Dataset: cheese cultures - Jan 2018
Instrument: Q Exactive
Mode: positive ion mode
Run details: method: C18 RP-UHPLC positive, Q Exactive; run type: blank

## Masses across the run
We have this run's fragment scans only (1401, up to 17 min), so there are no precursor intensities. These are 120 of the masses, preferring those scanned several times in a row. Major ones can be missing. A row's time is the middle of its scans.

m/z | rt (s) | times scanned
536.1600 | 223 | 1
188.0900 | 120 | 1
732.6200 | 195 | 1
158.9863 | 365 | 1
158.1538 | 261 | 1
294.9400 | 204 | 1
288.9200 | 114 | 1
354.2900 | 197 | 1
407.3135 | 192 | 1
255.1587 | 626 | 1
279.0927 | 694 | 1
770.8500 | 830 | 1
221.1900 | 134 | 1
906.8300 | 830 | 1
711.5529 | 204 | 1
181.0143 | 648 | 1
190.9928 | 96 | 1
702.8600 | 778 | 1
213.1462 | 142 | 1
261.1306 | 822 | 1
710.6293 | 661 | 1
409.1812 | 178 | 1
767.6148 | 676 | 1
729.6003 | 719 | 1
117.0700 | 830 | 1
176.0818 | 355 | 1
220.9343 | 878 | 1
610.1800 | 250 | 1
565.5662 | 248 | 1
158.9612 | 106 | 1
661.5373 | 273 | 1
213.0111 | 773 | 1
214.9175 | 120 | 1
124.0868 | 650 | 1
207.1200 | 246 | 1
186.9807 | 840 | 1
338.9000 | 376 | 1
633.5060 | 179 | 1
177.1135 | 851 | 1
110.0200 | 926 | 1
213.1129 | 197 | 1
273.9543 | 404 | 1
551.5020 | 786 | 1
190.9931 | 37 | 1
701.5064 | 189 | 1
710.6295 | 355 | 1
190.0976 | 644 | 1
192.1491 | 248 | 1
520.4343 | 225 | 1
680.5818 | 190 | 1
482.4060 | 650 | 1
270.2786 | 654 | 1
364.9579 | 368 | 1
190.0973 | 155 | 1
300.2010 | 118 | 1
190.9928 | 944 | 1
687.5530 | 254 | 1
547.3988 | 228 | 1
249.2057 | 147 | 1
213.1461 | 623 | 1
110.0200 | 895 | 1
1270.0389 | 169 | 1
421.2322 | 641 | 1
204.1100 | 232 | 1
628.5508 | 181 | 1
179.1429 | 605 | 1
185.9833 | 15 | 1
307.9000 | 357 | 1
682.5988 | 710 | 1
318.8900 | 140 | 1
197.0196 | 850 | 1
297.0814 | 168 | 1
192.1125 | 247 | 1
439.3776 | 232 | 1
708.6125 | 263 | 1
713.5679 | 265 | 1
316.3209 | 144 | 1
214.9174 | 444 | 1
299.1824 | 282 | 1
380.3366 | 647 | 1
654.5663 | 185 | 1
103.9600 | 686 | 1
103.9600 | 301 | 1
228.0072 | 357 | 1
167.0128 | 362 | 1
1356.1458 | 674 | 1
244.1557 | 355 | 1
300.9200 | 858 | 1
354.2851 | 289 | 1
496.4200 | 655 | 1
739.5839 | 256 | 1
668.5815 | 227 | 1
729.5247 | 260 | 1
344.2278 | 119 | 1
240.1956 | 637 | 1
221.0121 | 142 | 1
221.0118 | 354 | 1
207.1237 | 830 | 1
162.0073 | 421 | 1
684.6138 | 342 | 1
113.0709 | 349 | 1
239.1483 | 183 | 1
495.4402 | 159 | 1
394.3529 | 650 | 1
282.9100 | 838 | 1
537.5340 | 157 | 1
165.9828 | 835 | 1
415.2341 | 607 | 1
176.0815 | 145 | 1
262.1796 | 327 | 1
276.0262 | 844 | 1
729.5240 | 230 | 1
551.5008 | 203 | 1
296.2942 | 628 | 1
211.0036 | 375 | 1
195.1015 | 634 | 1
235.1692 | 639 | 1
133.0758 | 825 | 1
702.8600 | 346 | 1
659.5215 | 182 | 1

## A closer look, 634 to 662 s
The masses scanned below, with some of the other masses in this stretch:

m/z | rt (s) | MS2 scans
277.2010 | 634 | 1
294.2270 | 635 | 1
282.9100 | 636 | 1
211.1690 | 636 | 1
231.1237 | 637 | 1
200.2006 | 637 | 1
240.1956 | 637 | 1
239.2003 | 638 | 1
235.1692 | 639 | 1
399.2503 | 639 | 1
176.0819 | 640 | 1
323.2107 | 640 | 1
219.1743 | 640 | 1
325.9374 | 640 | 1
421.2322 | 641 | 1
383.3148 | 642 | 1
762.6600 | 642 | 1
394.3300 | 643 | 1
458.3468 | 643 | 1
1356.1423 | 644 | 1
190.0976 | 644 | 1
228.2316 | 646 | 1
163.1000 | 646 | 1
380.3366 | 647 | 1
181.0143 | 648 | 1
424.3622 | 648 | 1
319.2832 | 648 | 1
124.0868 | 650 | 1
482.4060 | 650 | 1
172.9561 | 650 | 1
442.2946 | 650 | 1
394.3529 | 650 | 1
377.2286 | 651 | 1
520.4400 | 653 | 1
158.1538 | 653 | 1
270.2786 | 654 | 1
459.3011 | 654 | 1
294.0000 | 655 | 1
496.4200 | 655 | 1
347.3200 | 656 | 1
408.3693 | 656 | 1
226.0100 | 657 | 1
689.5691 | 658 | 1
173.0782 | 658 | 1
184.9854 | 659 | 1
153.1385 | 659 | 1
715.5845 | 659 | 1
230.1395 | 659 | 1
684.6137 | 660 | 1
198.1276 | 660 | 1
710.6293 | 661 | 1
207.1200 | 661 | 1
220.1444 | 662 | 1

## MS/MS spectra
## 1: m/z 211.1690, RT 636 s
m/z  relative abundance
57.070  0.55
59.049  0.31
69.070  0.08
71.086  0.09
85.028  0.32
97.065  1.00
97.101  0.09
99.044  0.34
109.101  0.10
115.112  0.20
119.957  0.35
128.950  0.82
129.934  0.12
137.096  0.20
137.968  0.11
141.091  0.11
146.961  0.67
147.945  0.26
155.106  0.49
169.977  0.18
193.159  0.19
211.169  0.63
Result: Likely formula C13H22O2 ([M+H]+, ion C13H23O2+). Estimated probability 0.94.
Annotated peaks: 57.070 = C4H9+ | 59.049 = C3H7O+ | 69.070 = C5H9+ | 71.086 = C5H11+ | 85.028 = C4H5O2+ | 97.065 = C6H9O+ | 97.101 = C7H13+ | 99.044 = C5H7O2+ | 109.101 = C8H13+ | 115.112 = C7H15O+ loss of C6H8O | 137.096 = C9H13O+ loss of C4H10O | 141.091 = C8H13O2+ loss of C5H10 | 155.106 = C9H15O2+ loss of C4H8 | 193.159 = C13H21O+ loss of H2O | 211.169 = C13H23O2+ precursor

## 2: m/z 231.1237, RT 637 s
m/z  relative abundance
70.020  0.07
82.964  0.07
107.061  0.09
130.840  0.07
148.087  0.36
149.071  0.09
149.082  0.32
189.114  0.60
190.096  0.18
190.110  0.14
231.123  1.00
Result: Likely formula C12H14N4O ([M+H]+, ion C12H15N4O+). Estimated probability 0.86.
Annotated peaks: 107.061 = C6H7N2+ | 148.087 = C8H10N3+ loss of C4H5NO | 149.071 = C8H9N2O+ loss of C4H6N2 | 149.082 = C7H9N4+ loss of C5H6O | 189.114 = C10H13N4+ loss of C2H2O | 190.096 = C10H12N3O+ loss of C2H3N | 231.123 = C12H15N4O+ precursor

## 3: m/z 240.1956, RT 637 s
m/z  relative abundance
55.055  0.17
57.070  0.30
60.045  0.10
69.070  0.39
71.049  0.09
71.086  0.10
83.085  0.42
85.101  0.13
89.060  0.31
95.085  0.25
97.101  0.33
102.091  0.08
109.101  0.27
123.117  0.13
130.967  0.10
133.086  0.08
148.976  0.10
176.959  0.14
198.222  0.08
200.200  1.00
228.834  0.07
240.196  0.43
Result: Ion formula C14H26NO2+; adduct and structure open. Estimated probability 0.93.
Annotated peaks: 55.055 = C4H7+ | 57.070 = C4H9+ | 60.045 = C2H6NO+ | 69.070 = C5H9+ | 71.049 = C4H7O+ | 71.086 = C5H11+ | 83.085 = C6H11+ | 85.101 = C6H13+ | 95.085 = C7H11+ | 97.101 = C7H13+ | 102.091 = C5H12NO+ | 109.101 = C8H13+ | 123.117 = C9H15+ | 240.196 = C14H26NO2+ precursor

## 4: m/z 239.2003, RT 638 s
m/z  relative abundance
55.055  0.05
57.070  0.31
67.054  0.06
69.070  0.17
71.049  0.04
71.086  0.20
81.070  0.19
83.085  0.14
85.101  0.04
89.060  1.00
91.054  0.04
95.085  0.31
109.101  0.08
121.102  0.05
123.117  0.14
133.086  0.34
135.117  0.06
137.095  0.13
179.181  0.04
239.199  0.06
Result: Likely formula C15H26O2 ([M+H]+, ion C15H27O2+). Estimated probability 0.94.
Annotated peaks: 55.055 = C4H7+ | 57.070 = C4H9+ | 67.054 = C5H7+ | 69.070 = C5H9+ | 71.049 = C4H7O+ | 71.086 = C5H11+ | 81.070 = C6H9+ | 83.085 = C6H11+ | 85.101 = C6H13+ | 91.054 = C7H7+ | 95.085 = C7H11+ | 109.101 = C8H13+ | 121.102 = C9H13+ | 123.117 = C9H15+ | 135.117 = C10H15+ | 137.095 = C9H13O+ | 179.181 = C13H23+ loss of C2H4O2 | 239.199 = C15H27O2+ precursor

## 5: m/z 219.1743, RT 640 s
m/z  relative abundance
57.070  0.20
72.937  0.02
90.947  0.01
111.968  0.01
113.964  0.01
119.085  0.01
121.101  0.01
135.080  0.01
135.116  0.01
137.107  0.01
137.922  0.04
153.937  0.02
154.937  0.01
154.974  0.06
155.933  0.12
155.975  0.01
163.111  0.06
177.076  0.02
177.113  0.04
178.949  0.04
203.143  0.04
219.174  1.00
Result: Ion formula C15H23O+; adduct and structure open. A better scan would help confirm this.

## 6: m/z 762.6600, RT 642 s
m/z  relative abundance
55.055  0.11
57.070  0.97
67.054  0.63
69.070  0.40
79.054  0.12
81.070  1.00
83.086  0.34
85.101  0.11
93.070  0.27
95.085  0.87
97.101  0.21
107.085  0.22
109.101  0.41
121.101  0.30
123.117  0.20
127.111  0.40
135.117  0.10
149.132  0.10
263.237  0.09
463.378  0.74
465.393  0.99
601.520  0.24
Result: Level 3: TG 44:3 | C47H84O6 | [M+NH4]+.
Annotated peaks: 55.055 = C4H7+ | 57.070 = C4H9+ | 67.054 = C5H7+ | 69.070 = C5H9+ | 79.054 = C6H7+ | 81.070 = C6H9+ | 83.086 = C6H11+ | 85.101 = C6H13+ | 93.070 = C7H9+ | 95.085 = C7H11+ | 97.101 = C7H13+ | 107.085 = C8H11+ | 109.101 = C8H13+ | 121.101 = C9H13+ | 123.117 = C9H15+ | 127.111 = C8H15O+ | 135.117 = C10H15+ | 149.132 = C11H17+ | 263.237 = C18H31O+ | 463.378 = C29H51O4+ | 465.393 = C29H53O4+ | 601.520 = C39H69O4+

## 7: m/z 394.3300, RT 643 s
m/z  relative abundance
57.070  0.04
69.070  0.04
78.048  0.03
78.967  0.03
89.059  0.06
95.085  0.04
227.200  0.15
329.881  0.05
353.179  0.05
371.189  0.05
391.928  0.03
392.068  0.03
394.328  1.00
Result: Best ion formula, uncertain: C22H45NNaO3+. Another ion of the same compound would help confirm this. Estimated probability 0.89.
Annotated peaks: 57.070 = C4H9+ | 69.070 = C5H9+ | 95.085 = C7H11+ | 227.200 = C14H27O2+ | 394.328 = C22H45NNaO3+ precursor

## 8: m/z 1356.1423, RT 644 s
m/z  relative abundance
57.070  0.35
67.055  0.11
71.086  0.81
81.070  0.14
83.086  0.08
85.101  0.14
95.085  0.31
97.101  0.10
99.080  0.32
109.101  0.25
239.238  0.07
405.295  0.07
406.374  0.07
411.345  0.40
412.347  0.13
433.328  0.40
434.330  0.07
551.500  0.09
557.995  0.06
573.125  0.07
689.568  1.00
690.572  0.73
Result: Ion formula C82H156NaO12+; adduct and structure open. Estimated probability 0.94. Class: Glycerolipids. Another ion of the same compound would help confirm this.
Annotated peaks: 57.070 = C4H9+ | 67.055 = C5H7+ | 71.086 = C5H11+ | 81.070 = C6H9+ | 83.086 = C6H11+ | 85.101 = C6H13+ | 95.085 = C7H11+ | 97.101 = C7H13+ | 99.080 = C6H11O+ | 109.101 = C8H13+ | 239.238 = C16H31O+ | 405.295 = C23H42NaO4+

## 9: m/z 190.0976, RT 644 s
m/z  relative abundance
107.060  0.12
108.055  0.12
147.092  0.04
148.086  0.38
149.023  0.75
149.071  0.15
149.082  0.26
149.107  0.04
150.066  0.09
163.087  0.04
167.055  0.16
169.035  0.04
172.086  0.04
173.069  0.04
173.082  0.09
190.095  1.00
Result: Likely formula C10H11N3O ([M+H]+, ion C10H12N3O+). Estimated probability 0.79.
Ranked candidates for C10H11N3O [M+H]+: 2-(4-aminophenyl)-5-methyl-4H-pyrazol-3-one, CC1=NN(c2ccc(N)cc2)C(=O)C1: 0.10 | none of these: 0.90
Annotated peaks: 107.060 = C6H7N2+ loss of C4H5NO | 108.055 = C5H6N3+ loss of C5H6O | 147.092 = C9H11N2+ loss of HNCO | 148.086 = C8H10N3+ loss of C2H2O | 149.071 = C8H9N2O+ loss of C2H3N | 150.066 = C7H8N3O+ loss of C3H4 | 163.087 = C9H11N2O+ loss of HCN | 172.086 = C10H10N3+ loss of H2O | 190.095 = C10H12N3O+ precursor

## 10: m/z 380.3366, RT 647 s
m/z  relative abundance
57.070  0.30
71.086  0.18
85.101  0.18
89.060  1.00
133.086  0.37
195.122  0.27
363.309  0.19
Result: [M+NH4]+ of C20H42O5; probably 3,6,9,12-Tetraoxatetracosan-1-ol, CCCCCCCCCCCCOCCOCCOCCOCCO or a near isomer. Estimated probability 0.80. Class: Organooxygen compounds.
Annotated peaks: 57.070 = C4H9+ | 71.086 = C5H11+ | 85.101 = C6H13+ | 195.122 = C8H19O5+ | 363.309 = C20H43O5+ loss of NH3

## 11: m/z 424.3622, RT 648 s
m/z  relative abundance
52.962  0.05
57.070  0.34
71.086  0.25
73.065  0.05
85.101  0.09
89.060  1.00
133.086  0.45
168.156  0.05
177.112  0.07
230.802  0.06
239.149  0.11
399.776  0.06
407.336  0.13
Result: Laureth-5, CCCCCCCCCCCCOCCOCCOCCOCCOCCO or a close isomer (C22H46O6, [M+NH4]+). Estimated probability 0.93. Class: Organooxygen compounds.
Ranked candidates for C22H46O6 [M+NH4]+: Laureth-5, CCCCCCCCCCCCOCCOCCOCCOCCOCCO: 0.38 | CCCCCC(C)CCCCCOCCOCCOCCOCCOCCO: 0.07 | CCCCCCCCC(C)CCOCCOCCOCCOCCOCCO: 0.06 | CCCCCCC(C)CCCCOCCOCCOCCOCCOCCO: 0.03 | none of these: 0.46
Annotated peaks: 57.070 = C4H9+ | 71.086 = C5H11+ | 73.065 = C4H9O+ | 85.101 = C6H13+ | 239.149 = C10H23O6+ | 407.336 = C22H47O6+ loss of NH3

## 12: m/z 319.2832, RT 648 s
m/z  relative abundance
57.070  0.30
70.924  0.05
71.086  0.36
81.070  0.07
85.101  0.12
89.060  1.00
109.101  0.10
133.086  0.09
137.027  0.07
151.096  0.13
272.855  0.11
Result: Likely formula C18H38O4 ([M+H]+, ion C18H39O4+). Estimated probability 0.96. Class: Organooxygen compounds.
Annotated peaks: 57.070 = C4H9+ | 71.086 = C5H11+ | 81.070 = C6H9+ | 85.101 = C6H13+ | 109.101 = C8H13+ | 151.096 = C6H15O4+

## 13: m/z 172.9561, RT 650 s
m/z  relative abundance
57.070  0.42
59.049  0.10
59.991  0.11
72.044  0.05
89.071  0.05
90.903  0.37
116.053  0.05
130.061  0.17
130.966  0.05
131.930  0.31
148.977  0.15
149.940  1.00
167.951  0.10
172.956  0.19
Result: Likely inorganic or metal-containing ion. Estimated probability 0.80.

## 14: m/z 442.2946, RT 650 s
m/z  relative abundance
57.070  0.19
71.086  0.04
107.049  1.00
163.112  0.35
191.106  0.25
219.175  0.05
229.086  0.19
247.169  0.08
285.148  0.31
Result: Likely formula C27H36O4 ([M+NH4]+, ion C27H40NO4+). A better scan would help confirm this. Estimated probability 0.89.
Annotated peaks: 57.070 = C4H9+ | 71.086 = C5H11+ | 107.049 = C7H7O+ | 163.112 = C11H15O+ | 191.106 = C12H15O2+ | 219.175 = C15H23O+ | 229.086 = C14H13O3+ | 247.169 = C16H23O2+ | 285.148 = C18H21O3+

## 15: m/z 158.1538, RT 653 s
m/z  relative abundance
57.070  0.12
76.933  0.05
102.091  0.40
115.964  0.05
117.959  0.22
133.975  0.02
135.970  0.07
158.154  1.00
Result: Likely formula C9H19NO ([M+H]+, ion C9H20NO+). Estimated probability 0.86.
Annotated peaks: 57.070 = C4H9+ | 102.091 = C5H12NO+ loss of C4H8 | 158.154 = C9H20NO+ precursor

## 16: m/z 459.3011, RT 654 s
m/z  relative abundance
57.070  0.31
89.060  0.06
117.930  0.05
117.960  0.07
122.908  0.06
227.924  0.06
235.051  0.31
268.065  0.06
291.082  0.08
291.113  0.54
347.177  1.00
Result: Likely formula C28H43O3P ([M+H]+, ion C28H44O3P+). Estimated probability 0.86.
Ranked candidates for C28H43O3P [M+H]+: bis(2,4-ditert-butylphenyl) hydrogen phosphite, CC(C)(C)c1ccc(OP(O)Oc2ccc(C(C)(C)C)cc2C(C)(C)C)c(C(C)(C)C)c1: 0.29 | bis(3,5-ditert-butylphenyl) hydrogen phosphite, CC(C)(C)c1cc(OP(O)Oc2cc(C(C)(C)C)cc(C(C)(C)C)c2)cc(C(C)(C)C)c1: 0.03 | bis(3,4-ditert-butylphenyl) hydrogen phosphite, CC(C)(C)c1ccc(OP(O)Oc2ccc(C(C)(C)C)c(C(C)(C)C)c2)cc1C(C)(C)C: 0.03 | none of these: 0.65
Annotated peaks: 57.070 = C4H9+ | 235.051 = C12H12O3P+ | 291.113 = C16H20O3P+ | 347.177 = C20H28O3P+

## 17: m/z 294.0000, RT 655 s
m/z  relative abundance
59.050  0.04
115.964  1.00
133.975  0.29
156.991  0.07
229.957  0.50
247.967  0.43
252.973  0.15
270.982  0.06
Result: Likely inorganic or metal-containing ion. Estimated probability 0.80.

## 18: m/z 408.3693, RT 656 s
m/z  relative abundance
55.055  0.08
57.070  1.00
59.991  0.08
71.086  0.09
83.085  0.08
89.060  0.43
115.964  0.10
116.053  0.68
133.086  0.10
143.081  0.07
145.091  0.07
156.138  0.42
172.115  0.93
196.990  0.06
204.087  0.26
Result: Best ion formula, uncertain: C22H50NO5+. Another ion of the same compound would help confirm this.

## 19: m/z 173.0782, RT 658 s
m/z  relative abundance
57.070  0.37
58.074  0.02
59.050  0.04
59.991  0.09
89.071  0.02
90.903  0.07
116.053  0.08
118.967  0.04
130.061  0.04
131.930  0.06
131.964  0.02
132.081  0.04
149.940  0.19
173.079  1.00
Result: Likely inorganic or metal-containing ion. A better scan would help confirm this. Estimated probability 0.78.

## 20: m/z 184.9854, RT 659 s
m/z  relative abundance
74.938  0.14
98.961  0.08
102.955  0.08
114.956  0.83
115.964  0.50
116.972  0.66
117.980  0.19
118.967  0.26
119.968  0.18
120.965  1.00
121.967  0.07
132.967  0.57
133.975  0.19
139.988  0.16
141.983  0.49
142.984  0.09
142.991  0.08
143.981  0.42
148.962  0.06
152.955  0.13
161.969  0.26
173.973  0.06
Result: Likely inorganic or metal-containing ion. Estimated probability 0.80.

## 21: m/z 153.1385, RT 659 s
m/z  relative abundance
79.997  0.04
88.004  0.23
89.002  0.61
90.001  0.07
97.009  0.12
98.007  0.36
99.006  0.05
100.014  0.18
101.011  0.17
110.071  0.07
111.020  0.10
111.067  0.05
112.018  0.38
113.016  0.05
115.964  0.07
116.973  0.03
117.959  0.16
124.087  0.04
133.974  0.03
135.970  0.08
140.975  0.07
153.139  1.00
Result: Best ion formula, uncertain: C9H17N2+. Another ion of the same compound would help confirm this. Some main peaks are unassigned, so the spectrum may be mixed.

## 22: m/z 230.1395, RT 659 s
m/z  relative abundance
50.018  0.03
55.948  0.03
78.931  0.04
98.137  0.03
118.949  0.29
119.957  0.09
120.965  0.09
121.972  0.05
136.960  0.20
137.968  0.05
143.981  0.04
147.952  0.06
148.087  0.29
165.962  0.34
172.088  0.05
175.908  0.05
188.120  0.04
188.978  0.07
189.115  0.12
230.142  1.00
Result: Best ion formula, uncertain: C12H16N5+. A better scan would help confirm this.

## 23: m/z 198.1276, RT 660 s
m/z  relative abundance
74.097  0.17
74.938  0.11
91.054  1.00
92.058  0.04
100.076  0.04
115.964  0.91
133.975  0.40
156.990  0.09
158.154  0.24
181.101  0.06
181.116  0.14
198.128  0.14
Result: Ion formula C14H16N+; adduct and structure open. Some main peaks are unassigned, so the spectrum may be mixed.

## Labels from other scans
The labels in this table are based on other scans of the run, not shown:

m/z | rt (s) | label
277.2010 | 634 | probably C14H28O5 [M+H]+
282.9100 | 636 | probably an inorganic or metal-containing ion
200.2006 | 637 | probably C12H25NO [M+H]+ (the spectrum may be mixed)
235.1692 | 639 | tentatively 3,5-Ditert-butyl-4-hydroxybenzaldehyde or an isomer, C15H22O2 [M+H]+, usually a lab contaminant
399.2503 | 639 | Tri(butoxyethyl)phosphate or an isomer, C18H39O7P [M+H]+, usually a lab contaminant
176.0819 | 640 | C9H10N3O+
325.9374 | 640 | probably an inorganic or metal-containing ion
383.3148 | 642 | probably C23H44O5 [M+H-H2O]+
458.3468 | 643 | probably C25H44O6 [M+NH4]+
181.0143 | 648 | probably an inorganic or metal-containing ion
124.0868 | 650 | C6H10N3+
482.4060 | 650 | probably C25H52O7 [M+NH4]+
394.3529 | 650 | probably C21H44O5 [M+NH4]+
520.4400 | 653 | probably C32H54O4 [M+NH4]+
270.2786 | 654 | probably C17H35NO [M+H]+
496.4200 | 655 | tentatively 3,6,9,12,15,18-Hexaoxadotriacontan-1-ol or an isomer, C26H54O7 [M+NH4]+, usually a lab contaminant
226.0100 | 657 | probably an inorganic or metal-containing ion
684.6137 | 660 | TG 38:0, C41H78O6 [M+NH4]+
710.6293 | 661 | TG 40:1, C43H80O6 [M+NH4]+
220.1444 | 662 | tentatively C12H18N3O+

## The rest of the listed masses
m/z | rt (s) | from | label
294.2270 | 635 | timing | probably [M+NH4]+ of the molecule that gives 277.2010 (C14H28O5)
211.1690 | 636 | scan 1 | probably C13H22O2 [M+H]+
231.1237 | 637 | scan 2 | probably C12H14N4O [M+H]+
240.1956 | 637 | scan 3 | C14H26NO2+
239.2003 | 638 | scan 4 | probably C15H26O2 [M+H]+
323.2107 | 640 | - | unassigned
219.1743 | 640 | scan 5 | probably C15H23O+
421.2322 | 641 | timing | probably [M+Na]+ of the molecule that gives 399.2503 (Tri(butoxyethyl)phosphate or an isomer), usually a lab contaminant
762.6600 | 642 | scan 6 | TG 44:3, C47H84O6 [M+NH4]+
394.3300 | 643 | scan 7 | tentatively C22H45NNaO3+
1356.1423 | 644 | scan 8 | probably C82H156NaO12+
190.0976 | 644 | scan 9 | probably C10H11N3O [M+H]+
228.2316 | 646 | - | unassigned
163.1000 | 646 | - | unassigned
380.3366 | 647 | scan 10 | likely 3,6,9,12-Tetraoxatetracosan-1-ol or an isomer, C20H42O5 [M+NH4]+, usually a lab contaminant
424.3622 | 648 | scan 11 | Laureth-5 or an isomer, C22H46O6 [M+NH4]+, usually a lab contaminant
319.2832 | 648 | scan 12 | probably C18H38O4 [M+H]+
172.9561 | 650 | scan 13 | probably an inorganic or metal-containing ion
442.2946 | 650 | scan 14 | probably C27H36O4 [M+NH4]+
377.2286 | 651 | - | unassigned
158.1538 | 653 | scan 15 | probably C9H19NO [M+H]+
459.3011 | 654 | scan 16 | probably C28H43O3P [M+H]+
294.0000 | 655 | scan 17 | probably an inorganic or metal-containing ion
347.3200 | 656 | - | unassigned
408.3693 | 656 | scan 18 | tentatively C22H50NO5+
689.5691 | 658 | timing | probably [M+Na]+ of the molecule that gives 684.6137 (TG 38:0)
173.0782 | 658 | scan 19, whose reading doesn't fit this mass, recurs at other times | unassigned (perhaps background, or a peak's tail)
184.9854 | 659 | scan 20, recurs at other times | probably an inorganic or metal-containing ion (perhaps background, or a peak's tail)
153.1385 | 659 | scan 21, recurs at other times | tentatively C9H17N2+ (the spectrum may be mixed) (perhaps background, or a peak's tail)
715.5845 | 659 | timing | probably [M+Na]+ of the molecule that gives 710.6293 (TG 40:1)
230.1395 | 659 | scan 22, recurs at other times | tentatively C12H16N5+ (perhaps background, or a peak's tail)
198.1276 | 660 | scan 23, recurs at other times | probably C14H16N+ (the spectrum may be mixed) (perhaps background, or a peak's tail)
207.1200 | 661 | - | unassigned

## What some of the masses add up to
- At 634 s, 2 masses probably come from one molecule, C14H28O5: 277.2010 [M+H]+ and 294.2270 [M+NH4]+.
- At 639 s, 2 masses probably come from one molecule, Tri(butoxyethyl)phosphate or an isomer (C18H39O7P), usually a lab contaminant: 399.2503 [M+H]+ and 421.2322 [M+Na]+.
- At 660 s, 2 masses probably come from one molecule, TG 38:0 (C41H78O6): 684.6137 [M+NH4]+ and 689.5691 [M+Na]+.
- At 661 s, 2 masses probably come from one molecule, TG 40:1 (C43H80O6): 710.6293 [M+NH4]+ and 715.5845 [M+Na]+.